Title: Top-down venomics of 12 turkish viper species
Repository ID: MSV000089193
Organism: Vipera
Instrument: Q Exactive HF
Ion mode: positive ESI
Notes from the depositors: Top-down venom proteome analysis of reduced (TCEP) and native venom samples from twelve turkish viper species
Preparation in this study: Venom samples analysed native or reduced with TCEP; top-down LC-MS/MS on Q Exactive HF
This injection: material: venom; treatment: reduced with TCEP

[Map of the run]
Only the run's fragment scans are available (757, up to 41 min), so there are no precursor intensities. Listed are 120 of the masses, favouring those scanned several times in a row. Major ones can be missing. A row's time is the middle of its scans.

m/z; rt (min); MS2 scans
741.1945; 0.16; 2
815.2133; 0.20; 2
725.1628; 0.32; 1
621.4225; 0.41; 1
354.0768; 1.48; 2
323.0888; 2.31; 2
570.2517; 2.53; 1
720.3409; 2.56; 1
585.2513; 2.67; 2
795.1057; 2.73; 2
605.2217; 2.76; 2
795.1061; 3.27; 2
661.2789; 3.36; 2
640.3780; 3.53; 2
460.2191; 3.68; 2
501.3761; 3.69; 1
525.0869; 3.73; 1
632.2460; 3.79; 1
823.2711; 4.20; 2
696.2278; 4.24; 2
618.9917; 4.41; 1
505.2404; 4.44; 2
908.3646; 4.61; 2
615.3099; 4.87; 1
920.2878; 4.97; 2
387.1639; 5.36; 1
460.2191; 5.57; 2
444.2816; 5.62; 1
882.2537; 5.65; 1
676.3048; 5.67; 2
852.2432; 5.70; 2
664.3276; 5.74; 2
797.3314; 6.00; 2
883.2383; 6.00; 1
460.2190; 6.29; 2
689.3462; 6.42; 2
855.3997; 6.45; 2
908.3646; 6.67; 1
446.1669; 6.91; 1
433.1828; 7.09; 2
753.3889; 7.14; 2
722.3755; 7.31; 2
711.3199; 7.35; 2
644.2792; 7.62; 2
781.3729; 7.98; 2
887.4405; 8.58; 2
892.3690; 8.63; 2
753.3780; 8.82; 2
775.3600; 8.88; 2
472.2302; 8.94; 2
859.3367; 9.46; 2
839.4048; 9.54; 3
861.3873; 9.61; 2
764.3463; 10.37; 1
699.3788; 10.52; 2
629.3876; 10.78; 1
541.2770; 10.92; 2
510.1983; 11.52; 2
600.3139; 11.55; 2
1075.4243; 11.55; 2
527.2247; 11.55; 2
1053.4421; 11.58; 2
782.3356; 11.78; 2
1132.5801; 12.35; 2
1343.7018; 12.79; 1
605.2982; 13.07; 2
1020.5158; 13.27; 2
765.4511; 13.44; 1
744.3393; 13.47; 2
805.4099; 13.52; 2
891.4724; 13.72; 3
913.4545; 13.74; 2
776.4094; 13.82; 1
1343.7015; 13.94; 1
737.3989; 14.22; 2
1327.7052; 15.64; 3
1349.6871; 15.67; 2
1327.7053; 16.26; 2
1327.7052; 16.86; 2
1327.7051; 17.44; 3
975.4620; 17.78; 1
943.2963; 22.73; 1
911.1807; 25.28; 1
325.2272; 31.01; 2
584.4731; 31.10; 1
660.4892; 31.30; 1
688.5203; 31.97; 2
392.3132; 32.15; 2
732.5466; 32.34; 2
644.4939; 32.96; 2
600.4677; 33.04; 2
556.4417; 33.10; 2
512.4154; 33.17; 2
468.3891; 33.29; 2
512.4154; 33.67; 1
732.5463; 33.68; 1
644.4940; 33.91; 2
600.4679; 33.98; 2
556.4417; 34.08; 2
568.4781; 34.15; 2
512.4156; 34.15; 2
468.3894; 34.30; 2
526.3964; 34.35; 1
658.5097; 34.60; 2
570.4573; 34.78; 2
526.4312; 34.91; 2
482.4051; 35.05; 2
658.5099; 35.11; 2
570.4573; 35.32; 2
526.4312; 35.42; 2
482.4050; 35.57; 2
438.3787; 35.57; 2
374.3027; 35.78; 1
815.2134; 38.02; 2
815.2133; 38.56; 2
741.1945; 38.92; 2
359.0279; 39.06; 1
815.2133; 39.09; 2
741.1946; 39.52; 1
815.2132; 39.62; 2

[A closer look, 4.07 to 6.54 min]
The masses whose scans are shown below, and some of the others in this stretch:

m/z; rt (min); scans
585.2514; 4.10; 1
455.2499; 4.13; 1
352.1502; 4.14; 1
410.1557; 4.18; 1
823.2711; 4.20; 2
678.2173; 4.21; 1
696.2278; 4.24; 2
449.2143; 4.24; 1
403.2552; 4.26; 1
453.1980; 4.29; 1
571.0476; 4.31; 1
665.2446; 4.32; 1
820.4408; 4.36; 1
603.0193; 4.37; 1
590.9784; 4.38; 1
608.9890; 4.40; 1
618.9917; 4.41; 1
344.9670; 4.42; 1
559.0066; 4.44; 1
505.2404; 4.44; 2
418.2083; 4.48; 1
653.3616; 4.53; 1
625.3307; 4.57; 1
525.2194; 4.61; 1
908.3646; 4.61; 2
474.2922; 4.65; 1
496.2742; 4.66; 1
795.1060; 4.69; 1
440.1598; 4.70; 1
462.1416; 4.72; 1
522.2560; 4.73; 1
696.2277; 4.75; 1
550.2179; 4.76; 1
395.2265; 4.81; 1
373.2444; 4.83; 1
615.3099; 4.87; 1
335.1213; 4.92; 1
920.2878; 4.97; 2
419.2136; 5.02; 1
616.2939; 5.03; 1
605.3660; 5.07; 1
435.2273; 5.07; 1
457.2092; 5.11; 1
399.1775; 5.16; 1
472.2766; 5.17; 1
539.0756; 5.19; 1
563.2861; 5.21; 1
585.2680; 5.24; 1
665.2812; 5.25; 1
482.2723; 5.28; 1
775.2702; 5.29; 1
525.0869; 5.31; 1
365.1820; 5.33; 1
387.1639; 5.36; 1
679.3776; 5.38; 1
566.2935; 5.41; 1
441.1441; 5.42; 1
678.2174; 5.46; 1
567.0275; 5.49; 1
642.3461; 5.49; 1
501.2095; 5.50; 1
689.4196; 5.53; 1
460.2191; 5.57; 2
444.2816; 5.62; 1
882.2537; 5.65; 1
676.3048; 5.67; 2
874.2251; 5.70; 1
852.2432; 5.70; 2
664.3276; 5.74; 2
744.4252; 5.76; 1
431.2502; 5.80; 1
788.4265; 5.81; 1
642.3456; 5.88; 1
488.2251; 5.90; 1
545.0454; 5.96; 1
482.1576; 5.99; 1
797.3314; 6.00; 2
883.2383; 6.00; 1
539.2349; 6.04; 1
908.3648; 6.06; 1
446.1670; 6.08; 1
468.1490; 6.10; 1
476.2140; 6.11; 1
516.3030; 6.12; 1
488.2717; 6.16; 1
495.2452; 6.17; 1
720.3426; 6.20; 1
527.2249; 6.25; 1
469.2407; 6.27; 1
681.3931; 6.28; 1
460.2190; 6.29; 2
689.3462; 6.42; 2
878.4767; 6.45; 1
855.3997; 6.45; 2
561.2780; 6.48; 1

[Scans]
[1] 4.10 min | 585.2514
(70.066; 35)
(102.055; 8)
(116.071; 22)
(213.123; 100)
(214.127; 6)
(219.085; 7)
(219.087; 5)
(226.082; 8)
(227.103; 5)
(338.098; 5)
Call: C24H37N6O11+; most likely C24H36N6O11 as [M+H]+. No structure assigned. Confidence 0.98. Likely class: Polypeptides.
Chance of each structure for C24H36N6O11 [M+H]+: NC(=O)CC(NC(=O)C(N)CCC(=O)O)C(=O)NC(CCC(=O)O)C(=O)N1CCCC1C(=O)N1CCCC1C(=O)O (in silico), p=20%; other, p=80%

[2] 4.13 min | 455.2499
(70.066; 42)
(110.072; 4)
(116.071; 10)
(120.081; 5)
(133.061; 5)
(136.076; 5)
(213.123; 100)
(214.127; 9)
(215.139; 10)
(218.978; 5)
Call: Fragment formulas: 215.139 C10H19N2O3+, 213.123 C10H17N2O3+, 70.066 C4H8N+. Composition C21H35N4O7+; not identified further. Confidence 1.00. Likely class: Polypeptides.

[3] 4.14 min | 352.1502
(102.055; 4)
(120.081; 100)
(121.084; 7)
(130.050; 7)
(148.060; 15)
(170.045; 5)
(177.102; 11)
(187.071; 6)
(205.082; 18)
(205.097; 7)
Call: Assigned product ions: 205.082 C7H13N2O5+, 148.060 C5H10NO4+, 120.081 C8H10N+. Likely Phe-Gly-Glu, NC(Cc1ccccc1)C(=O)NCC(=O)NC(CCC(=O)O)C(=O)O or a close isomer (C16H21N3O6, [M+H]+). Confidence 0.74. Likely class: Polypeptides.

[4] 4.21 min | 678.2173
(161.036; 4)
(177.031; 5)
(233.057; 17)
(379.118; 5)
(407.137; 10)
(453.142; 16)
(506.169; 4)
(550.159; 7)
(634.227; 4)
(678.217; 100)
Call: Tentative formulas, best first: C33H37NNaO13+ 0.08. Losses from the precursor: CO2 to 634.227.

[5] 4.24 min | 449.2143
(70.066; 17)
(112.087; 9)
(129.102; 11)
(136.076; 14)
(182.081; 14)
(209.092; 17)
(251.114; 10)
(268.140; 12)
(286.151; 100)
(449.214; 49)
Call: C20H29N6O6+; most likely C20H28N6O6 as [M+H]+. No structure assigned. This scan alone may not settle the call. Confidence 0.89.

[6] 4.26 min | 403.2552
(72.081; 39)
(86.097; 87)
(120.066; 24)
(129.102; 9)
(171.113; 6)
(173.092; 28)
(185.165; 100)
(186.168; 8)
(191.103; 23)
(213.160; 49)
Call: Fragment formulas: 213.160 C11H21N2O2+, 185.165 C10H21N2O+, 86.097 C5H12N+, 72.081 C4H10N+. C18H35N4O6+; most likely C18H34N4O6 as [M+H]+. No structure assigned. Confidence 0.94.

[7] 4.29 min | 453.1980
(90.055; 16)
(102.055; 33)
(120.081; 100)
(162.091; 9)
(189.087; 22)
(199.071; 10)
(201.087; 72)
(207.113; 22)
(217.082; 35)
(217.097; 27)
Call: Peaks explained: 217.082 C8H13N2O5+, 201.087 C8H13N2O4+, 120.081 C8H10N+. C20H29N4O8+; most likely C20H28N4O8 as [M+H]+. No structure assigned. Confidence 1.00.
Chance of each structure for C20H28N4O8 [M+H]+: CC(NC(=O)C(CCC(=O)O)NC(=O)C(CO)NC(=O)C(N)Cc1ccccc1)C(=O)O (in silico), p=15%; other, p=85%

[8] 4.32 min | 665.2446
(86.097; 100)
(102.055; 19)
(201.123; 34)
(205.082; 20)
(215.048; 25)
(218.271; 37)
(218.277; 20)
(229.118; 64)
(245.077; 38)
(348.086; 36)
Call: Fragments with one fitting formula: 102.055 C4H8NO2+, 86.097 C5H12N+. Possible markers: 86.097 (leucine or isoleucine immonium).

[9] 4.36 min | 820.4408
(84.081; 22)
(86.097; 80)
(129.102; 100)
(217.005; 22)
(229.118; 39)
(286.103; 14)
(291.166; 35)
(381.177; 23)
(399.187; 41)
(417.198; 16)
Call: Fragments with one fitting formula: 86.097 C5H12N+, 84.081 C5H10N+. Possible markers: 86.097 (leucine or isoleucine immonium), 84.081 (lysine or pipecolate immonium).

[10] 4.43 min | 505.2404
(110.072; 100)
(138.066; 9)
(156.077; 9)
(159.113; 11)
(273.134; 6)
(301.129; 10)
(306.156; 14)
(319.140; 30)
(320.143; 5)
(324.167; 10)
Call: Fragment formulas: 319.140 C15H19N4O4+, 159.113 C7H15N2O2+, 110.072 C5H8N3+. C23H33N6O7+; most likely C23H32N6O7 as [M+H]+. No structure assigned. Confidence 1.00. Likely class: Polypeptides.
Chance of each structure for C23H32N6O7 [M+H]+: CC(C)C(NC(=O)C(N)CO)C(=O)NC(Cc1cnc[nH]1)C(=O)NC(Cc1ccc(O)cc1)C(=O)O (in silico), p=18%; other, p=82%

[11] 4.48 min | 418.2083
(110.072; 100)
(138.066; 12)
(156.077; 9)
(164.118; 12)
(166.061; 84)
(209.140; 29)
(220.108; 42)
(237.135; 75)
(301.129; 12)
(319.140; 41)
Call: Fragments: 166.061 C7H8N3O2+, 110.072 C5H8N3+. C20H28N5O5+; most likely C20H27N5O5 as [M+H]+. No structure assigned. Confidence 1.00. Likely class: Polypeptides.
Chance of each structure for C20H27N5O5 [M+H]+: CC(C)C(N)C(=O)NC(Cc1cnc[nH]1)C(=O)NC(Cc1ccc(O)cc1)C(=O)O, p=50%; other, p=50%

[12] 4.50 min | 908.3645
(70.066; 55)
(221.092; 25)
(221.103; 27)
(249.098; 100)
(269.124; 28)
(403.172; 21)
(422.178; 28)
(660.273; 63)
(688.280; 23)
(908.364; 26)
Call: No annotation.

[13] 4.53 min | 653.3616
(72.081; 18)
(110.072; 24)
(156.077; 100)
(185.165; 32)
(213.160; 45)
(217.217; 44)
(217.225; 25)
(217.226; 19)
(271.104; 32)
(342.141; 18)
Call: Tentative composition C29H49N8O9+. Confidence 0.60.

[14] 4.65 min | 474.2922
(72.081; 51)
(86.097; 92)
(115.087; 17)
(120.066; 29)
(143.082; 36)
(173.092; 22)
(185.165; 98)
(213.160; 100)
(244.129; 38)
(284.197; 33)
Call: Fragment formulas: 213.160 C11H21N2O2+, 185.165 C10H21N2O+, 86.097 C5H12N+, 72.081 C4H10N+. C21H40N5O7+; most likely C21H39N5O7 as [M+H]+. No structure assigned. Confidence 1.00. Likely class: Polypeptides.

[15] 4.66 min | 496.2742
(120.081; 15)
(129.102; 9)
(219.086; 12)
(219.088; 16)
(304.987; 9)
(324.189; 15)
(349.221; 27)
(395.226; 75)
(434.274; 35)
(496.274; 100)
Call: Appears at about the same time as scan 14, and the two masses fit one molecule, C21H39N5O7, as [M+H]+ there and [M+Na]+ here. That would make the ion C21H39N5NaO7+.

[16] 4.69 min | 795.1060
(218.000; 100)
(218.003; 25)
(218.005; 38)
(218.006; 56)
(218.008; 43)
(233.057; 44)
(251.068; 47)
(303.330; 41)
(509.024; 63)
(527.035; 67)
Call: Unassigned.

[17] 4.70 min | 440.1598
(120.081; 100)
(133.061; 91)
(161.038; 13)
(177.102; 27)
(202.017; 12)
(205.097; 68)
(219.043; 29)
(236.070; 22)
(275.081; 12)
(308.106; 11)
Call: Assigned ions: 205.097 C11H13N2O2+, 177.102 C10H13N2O+, 133.061 C4H9N2O3+, 120.081 C8H10N+. C18H26N5O6S+; most likely C18H25N5O6S as [M+H]+. No structure assigned. Confidence 1.00. Likely class: Polypeptides.
Chance of each structure for C18H25N5O6S [M+H]+: NC(=O)CC(NC(=O)C(CS)NC(=O)CNC(=O)C(N)Cc1ccccc1)C(=O)O (in silico), p=16%; other, p=84%

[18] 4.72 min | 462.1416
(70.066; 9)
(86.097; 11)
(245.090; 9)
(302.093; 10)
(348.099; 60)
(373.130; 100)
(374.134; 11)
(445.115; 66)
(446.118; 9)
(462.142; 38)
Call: Elutes with scan 17, and the two masses fit one molecule, C18H25N5O6S, as [M+H]+ there and [M+Na]+ here. So this ion is probably C18H25N5NaO6S+.

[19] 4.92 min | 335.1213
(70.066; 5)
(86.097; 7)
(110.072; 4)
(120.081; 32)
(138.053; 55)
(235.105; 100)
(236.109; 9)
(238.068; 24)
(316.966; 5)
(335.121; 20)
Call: Fragments with one fitting formula: 120.081 C8H10N+, 86.097 C5H12N+. Possible markers: 120.081 (phenylalanine immonium).

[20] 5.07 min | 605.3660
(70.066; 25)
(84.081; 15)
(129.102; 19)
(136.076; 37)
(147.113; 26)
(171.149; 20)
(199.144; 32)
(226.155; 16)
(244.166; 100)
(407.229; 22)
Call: Peaks explained: 244.166 C11H22N3O3+, 136.076 C8H10NO+. C30H49N6O7+; most likely C30H48N6O7 as [M+H]+. No structure assigned. Confidence 0.78.
Chance of each structure for C30H48N6O7 [M+H]+: CC(C)C(N)C(=O)NC(C(=O)NC(Cc1ccc(O)cc1)C(=O)N1CCCC1C(=O)NC(CCCCN)C(=O)O)C(C)C (in silico), p=11%; other, p=89%

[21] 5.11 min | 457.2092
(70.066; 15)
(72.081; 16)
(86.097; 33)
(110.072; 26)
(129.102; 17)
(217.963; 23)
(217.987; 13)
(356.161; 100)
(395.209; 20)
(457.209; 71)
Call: Assigned ions: 395.209 C17H32N4NaO3S+, 356.161 C14H27N3NaO4S+, 110.072 C5H8N3+, 86.097 C5H12N+, 72.081 C4H10N+, 70.066 C4H8N+. Tentative composition C18H34N4NaO6S+. Confidence 0.58.

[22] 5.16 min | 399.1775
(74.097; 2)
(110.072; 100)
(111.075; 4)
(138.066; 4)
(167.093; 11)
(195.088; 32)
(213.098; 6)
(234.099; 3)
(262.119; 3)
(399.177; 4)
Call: Assigned ions: 213.098 C8H13N4O3+, 195.088 C8H11N4O2+, 167.093 C7H11N4O+, 138.066 C6H8N3O+, 110.072 C5H8N3+. Likely NC(Cc1cnc[nH]1)C(=O)NCC(=O)NC(Cc1c[nH]c2ccccc12)C(=O)O or a close isomer (C19H22N6O4, [M+H]+). Confidence 0.81. Likely class: Polypeptides.

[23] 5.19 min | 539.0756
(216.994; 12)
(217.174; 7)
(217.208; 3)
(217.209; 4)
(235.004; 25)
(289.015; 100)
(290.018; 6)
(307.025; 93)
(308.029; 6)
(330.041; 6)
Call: Tentative formulas, best first: C19H20N2NaO15+ 0.11.

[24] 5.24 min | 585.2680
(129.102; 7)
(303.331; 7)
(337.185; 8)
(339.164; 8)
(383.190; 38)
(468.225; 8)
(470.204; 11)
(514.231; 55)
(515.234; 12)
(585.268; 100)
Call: Not annotated.

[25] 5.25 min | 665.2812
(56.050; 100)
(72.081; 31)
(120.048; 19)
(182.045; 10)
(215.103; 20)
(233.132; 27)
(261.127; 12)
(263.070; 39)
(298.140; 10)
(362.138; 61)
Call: Unknown.

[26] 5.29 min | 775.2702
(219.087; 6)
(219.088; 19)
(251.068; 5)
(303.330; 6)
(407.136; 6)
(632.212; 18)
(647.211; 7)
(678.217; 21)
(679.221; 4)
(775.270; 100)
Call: No annotation.

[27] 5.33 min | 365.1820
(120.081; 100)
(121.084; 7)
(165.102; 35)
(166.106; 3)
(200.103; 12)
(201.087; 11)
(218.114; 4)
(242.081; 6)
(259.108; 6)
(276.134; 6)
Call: Assigned ions: 200.103 C8H14N3O3+, 165.102 C9H13N2O+, 120.081 C8H10N+. [M+H]+ of C17H24N4O5; a weak lead is Phe-Gln-Ala, CC(NC(=O)C(CCC(N)=O)NC(=O)C(N)Cc1ccccc1)C(=O)O or something close to it. Confidence 0.68.

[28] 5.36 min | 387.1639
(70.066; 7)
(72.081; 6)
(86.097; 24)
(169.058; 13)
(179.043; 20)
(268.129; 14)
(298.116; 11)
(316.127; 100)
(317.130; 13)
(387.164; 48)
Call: Comes out with scan 27, and together they fit one molecule, C17H24N4O5, as [M+H]+ there and [M+Na]+ here. [M+Na]+ of C17H24N4O5; a weak lead is Phe-Gln-Ala, CC(NC(=O)C(CCC(N)=O)NC(=O)C(N)Cc1ccccc1)C(=O)O or something close to it. This ion alone may not settle the call. Confidence 0.55.

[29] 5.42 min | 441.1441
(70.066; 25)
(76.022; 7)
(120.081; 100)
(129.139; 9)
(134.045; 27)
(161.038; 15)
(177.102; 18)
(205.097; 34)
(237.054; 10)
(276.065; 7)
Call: Fragment formulas: 205.097 C11H13N2O2+, 177.102 C10H13N2O+, 134.045 C4H8NO4+, 129.139 C7H17N2+, 120.081 C8H10N+, 70.066 C4H8N+. C18H25N4O7S+; most likely C18H24N4O7S as [M+H]+. No structure assigned. Confidence 0.75.
Chance of each structure for C18H24N4O7S [M+H]+: NC(Cc1ccccc1)C(=O)NCC(=O)NC(CS)C(=O)NC(CC(=O)O)C(=O)O (in silico), p=8%; NCC(=O)NC(Cc1ccccc1)C(=O)NC(CS)C(=O)NC(CC(=O)O)C(=O)O (in silico), p=4%; other, p=88%

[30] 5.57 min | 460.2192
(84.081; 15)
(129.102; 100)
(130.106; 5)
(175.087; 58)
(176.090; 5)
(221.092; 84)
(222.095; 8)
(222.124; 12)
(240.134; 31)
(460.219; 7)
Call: Fragment formulas: 240.134 C11H18N3O3+, 222.124 C11H16N3O2+, 221.092 C11H13N2O3+, 175.087 C10H11N2O+, 84.081 C5H10N+. Composition C22H30N5O6+; not identified further. Confidence 0.92. Likely class: Carboxylic acids and derivatives.

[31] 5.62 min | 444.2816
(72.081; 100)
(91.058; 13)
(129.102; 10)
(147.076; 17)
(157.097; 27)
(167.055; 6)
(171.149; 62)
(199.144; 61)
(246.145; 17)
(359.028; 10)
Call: Fragment formulas: 199.144 C10H19N2O2+, 171.149 C9H19N2O+, 157.097 C7H13N2O2+, 72.081 C4H10N+. C20H38N5O6+; most likely C20H37N5O6 as [M+H]+. No structure assigned. Confidence 0.85.
Chance of each structure for C20H37N5O6 [M+H]+: CC(NC(=O)C(NC(=O)C(N)C(C)C)C(C)C)C(=O)NCC(=O)NC(C(=O)O)C(C)C (in silico), p=17%; other, p=83%

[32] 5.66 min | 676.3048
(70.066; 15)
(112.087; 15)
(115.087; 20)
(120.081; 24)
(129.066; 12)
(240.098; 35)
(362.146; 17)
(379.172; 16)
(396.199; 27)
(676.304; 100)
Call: Fragments: 240.098 C10H14N3O4+, 120.081 C8H10N+. C29H42N9O10+; most likely C29H41N9O10 as [M+H]+. No structure assigned. Confidence 1.00. Likely class: Peptidomimetics.
Chance of each structure for C29H41N9O10 [M+H]+: N=C(N)NCCCC(NC(=O)C(CCC(N)=O)NC(=O)C1CCC(=O)N1)C(=O)NC(Cc1ccccc1)C(=O)NC(CC(=O)O)C(=O)O (in silico), p=16%; other, p=84%

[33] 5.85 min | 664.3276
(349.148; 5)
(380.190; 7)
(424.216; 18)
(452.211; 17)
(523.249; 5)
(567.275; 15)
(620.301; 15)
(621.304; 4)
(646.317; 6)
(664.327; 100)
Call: Fragment formulas: 646.317 C28H45N7NaO9+, 620.301 C26H43N7NaO9+, 567.275 C23H40N6NaO9+. C28H47N7NaO10+; most likely C28H47N7O10 as [M+Na]+. No structure assigned. Confidence 0.99.

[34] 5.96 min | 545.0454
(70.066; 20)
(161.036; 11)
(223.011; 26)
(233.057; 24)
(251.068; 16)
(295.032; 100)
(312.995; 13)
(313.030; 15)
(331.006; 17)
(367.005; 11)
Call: Not annotated.

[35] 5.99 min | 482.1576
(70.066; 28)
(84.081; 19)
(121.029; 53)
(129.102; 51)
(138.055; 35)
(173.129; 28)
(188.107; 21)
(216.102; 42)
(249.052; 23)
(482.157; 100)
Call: Fragments with one fitting formula: 173.129 C8H17N2O2+, 138.055 C7H8NO2+, 84.081 C5H10N+. Possible markers: 84.081 (lysine or pipecolate immonium).

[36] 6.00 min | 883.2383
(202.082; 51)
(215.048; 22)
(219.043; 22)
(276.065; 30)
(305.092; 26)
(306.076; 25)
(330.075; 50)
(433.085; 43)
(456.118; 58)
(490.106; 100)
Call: No confident match or formula.

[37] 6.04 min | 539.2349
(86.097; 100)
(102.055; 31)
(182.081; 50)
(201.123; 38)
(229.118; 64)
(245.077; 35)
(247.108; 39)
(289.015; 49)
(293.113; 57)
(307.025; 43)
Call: Fragments: 229.118 C10H17N2O4+, 86.097 C5H12N+. Tentative composition C24H35N4O10+. Confidence 0.84.

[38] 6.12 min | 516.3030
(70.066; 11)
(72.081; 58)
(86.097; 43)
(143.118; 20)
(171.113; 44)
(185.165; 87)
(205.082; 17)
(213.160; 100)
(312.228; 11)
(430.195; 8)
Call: Fragment formulas: 213.160 C11H21N2O2+, 185.165 C10H21N2O+, 72.081 C4H10N+. Tentative composition C23H42N5O8+. Confidence 0.58.

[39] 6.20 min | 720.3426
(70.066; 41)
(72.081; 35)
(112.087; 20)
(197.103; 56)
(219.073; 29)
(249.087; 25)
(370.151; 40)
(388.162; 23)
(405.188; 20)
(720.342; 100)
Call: Fragments with one fitting formula: 112.087 C5H10N3+.

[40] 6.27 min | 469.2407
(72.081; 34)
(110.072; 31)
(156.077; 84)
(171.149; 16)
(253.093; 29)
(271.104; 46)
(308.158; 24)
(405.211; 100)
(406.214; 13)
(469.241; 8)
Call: Peaks explained: 405.211 C15H29N6O7+, 156.077 C6H10N3O2+. C20H33N6O7+; most likely C20H32N6O7 as [M+H]+. No structure assigned. Confidence 0.77.

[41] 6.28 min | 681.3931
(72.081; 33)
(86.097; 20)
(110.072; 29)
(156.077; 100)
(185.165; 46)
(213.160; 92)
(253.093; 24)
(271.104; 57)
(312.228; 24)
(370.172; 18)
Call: Assigned ions: 213.160 C11H21N2O2+, 156.077 C6H10N3O2+. Tentative composition C31H53N8O9+. Confidence 0.60.

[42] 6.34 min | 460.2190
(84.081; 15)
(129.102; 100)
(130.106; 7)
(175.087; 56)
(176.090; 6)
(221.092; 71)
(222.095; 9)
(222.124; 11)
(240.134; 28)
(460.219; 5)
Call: Assigned ions: 240.134 C11H18N3O3+, 221.092 C11H13N2O3+, 175.087 C10H11N2O+, 84.081 C5H10N+. Composition C22H30N5O6+; not identified further. Confidence 0.92. Likely class: Carboxylic acids and derivatives.

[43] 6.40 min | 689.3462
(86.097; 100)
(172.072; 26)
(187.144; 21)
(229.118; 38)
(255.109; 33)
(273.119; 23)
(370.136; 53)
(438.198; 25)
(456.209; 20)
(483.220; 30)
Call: Fragments with one fitting formula: 172.072 C6H10N3O3+, 86.097 C5H12N+. Possible markers: 86.097 (leucine or isoleucine immonium).

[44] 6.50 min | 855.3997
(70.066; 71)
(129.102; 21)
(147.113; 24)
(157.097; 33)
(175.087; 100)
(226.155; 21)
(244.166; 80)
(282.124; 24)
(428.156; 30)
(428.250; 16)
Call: Fragments: 244.166 C11H22N3O3+, 175.087 C10H11N2O+, 157.097 C7H13N2O2+, 70.066 C4H8N+. C39H55N10O12+; most likely C39H54N10O12 as [M+H]+. No structure assigned. Confidence 0.82.
Chance of each structure for C39H54N10O12 [M+H]+: NCCCCC(NC(=O)C1CCCN1C(=O)C(CO)NC(=O)C1CCCN1C(=O)C(Cc1c[nH]c2ccc(O)cc12)NC(=O)C(CC(N)=O)NC(=O)C1CCC(=O)N1)C(=O)O (in silico), p=12%; other, p=88%

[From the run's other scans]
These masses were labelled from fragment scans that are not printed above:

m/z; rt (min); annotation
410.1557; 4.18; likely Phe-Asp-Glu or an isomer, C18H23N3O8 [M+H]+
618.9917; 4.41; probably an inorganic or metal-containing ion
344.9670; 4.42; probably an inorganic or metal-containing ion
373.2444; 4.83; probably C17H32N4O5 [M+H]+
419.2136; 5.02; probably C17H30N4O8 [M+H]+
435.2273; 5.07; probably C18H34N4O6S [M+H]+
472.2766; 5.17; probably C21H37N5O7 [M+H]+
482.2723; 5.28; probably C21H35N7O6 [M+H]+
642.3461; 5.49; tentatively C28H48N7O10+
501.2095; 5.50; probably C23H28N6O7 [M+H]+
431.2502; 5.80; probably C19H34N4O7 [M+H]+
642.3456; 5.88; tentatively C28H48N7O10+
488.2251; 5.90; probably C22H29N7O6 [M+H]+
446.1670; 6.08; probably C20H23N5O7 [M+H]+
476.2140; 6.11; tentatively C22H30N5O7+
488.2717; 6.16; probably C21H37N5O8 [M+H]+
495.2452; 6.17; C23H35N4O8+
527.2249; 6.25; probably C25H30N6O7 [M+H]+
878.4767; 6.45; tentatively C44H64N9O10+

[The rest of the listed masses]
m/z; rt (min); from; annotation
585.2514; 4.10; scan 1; probably C24H36N6O11 [M+H]+
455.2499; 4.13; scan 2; C21H35N4O7+
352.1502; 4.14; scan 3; likely Phe-Gly-Glu or an isomer, C16H21N3O6 [M+H]+
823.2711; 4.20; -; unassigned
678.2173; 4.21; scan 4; unassigned
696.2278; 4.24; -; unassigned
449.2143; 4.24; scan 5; probably C20H28N6O6 [M+H]+
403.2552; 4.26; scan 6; probably C18H34N4O6 [M+H]+
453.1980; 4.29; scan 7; probably C20H28N4O8 [M+H]+
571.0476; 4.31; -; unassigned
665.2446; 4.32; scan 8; unassigned
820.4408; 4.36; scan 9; unassigned
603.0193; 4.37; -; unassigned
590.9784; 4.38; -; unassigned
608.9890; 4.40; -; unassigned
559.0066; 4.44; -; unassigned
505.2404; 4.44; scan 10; probably C23H32N6O7 [M+H]+
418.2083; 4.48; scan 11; probably C20H27N5O5 [M+H]+
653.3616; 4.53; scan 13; tentatively C29H49N8O9+
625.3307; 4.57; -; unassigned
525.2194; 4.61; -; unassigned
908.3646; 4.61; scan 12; unassigned
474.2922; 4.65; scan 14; probably C21H39N5O7 [M+H]+
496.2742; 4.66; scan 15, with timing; probably [M+Na]+ of the molecule that gives 474.2922 (C21H39N5O7)
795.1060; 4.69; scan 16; unassigned
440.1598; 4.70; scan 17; probably C18H25N5O6S [M+H]+
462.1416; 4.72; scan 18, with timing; probably [M+Na]+ of the molecule that gives 440.1598 (C18H25N5O6S)
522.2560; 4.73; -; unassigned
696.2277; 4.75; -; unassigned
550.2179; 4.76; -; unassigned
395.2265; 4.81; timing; probably [M+Na]+ of the molecule that gives 373.2444 (C17H32N4O5)
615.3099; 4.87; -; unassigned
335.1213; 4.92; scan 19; unassigned
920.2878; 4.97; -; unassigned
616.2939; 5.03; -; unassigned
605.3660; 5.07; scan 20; probably C30H48N6O7 [M+H]+
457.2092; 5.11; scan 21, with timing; probably [M+Na]+ of the molecule that gives 435.2273 (C18H34N4O6S)
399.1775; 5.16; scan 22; likely NC(Cc1cnc[nH]1)C(=O)NCC(=O)NC(Cc1c[nH]c2ccccc12)C(=O)O or an isomer, C19H22N6O4 [M+H]+
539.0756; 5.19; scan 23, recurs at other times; unassigned (perhaps background, or a peak's tail)
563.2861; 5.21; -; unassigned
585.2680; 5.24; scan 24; unassigned
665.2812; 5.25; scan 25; unassigned
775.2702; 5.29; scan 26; unassigned
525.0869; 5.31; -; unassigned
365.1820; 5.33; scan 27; tentatively Phe-Gln-Ala or an isomer, C17H24N4O5 [M+H]+
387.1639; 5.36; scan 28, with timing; probably [M+Na]+ of the molecule that gives 365.1820 (tentatively Phe-Gln-Ala or an isomer)
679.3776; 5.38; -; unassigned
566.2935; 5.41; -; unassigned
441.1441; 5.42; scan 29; probably C18H24N4O7S [M+H]+
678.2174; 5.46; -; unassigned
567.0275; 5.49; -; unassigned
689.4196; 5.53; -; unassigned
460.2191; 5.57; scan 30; C22H30N5O6+
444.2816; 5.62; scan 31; probably C20H37N5O6 [M+H]+
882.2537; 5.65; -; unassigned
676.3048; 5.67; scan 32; probably C29H41N9O10 [M+H]+
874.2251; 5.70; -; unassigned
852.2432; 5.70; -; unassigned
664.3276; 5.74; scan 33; probably C28H47N7O10 [M+Na]+
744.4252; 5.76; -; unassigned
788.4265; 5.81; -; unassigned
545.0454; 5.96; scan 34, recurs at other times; unassigned (perhaps background, or a peak's tail)
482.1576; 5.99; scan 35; unassigned
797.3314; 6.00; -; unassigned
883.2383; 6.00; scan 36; unassigned
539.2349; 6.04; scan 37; tentatively C24H35N4O10+
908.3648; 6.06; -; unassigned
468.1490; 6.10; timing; probably [M+Na]+ of the molecule that gives 446.1670 (C20H23N5O7)
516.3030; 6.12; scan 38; tentatively C23H42N5O8+
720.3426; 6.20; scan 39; unassigned
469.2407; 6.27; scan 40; probably C20H32N6O7 [M+H]+
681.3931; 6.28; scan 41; tentatively C31H53N8O9+
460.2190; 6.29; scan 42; C22H30N5O6+
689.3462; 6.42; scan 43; unassigned
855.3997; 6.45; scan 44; probably C39H54N10O12 [M+H]+
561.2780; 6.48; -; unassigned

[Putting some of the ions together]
- At 4.65 min, 2 masses probably come from one molecule, C21H39N5O7: 474.2922 [M+H]+ and 496.2742 [M+Na]+.
- At 4.70 min, 2 masses probably come from one molecule, C18H25N5O6S: 440.1598 [M+H]+ and 462.1416 [M+Na]+.
- At 4.83 min, 2 masses probably come from one molecule, C17H32N4O5: 373.2444 [M+H]+ and 395.2265 [M+Na]+.
- At 5.07 min, 2 masses probably come from one molecule, C18H34N4O6S: 435.2273 [M+H]+ and 457.2092 [M+Na]+.
- At 5.33 min, 2 masses probably come from one molecule, tentatively Phe-Gln-Ala or an isomer (C17H24N4O5): 365.1820 [M+H]+ and 387.1639 [M+Na]+.
- At 6.08 min, 2 masses probably come from one molecule, C20H23N5O7: 446.1670 [M+H]+ and 468.1490 [M+Na]+.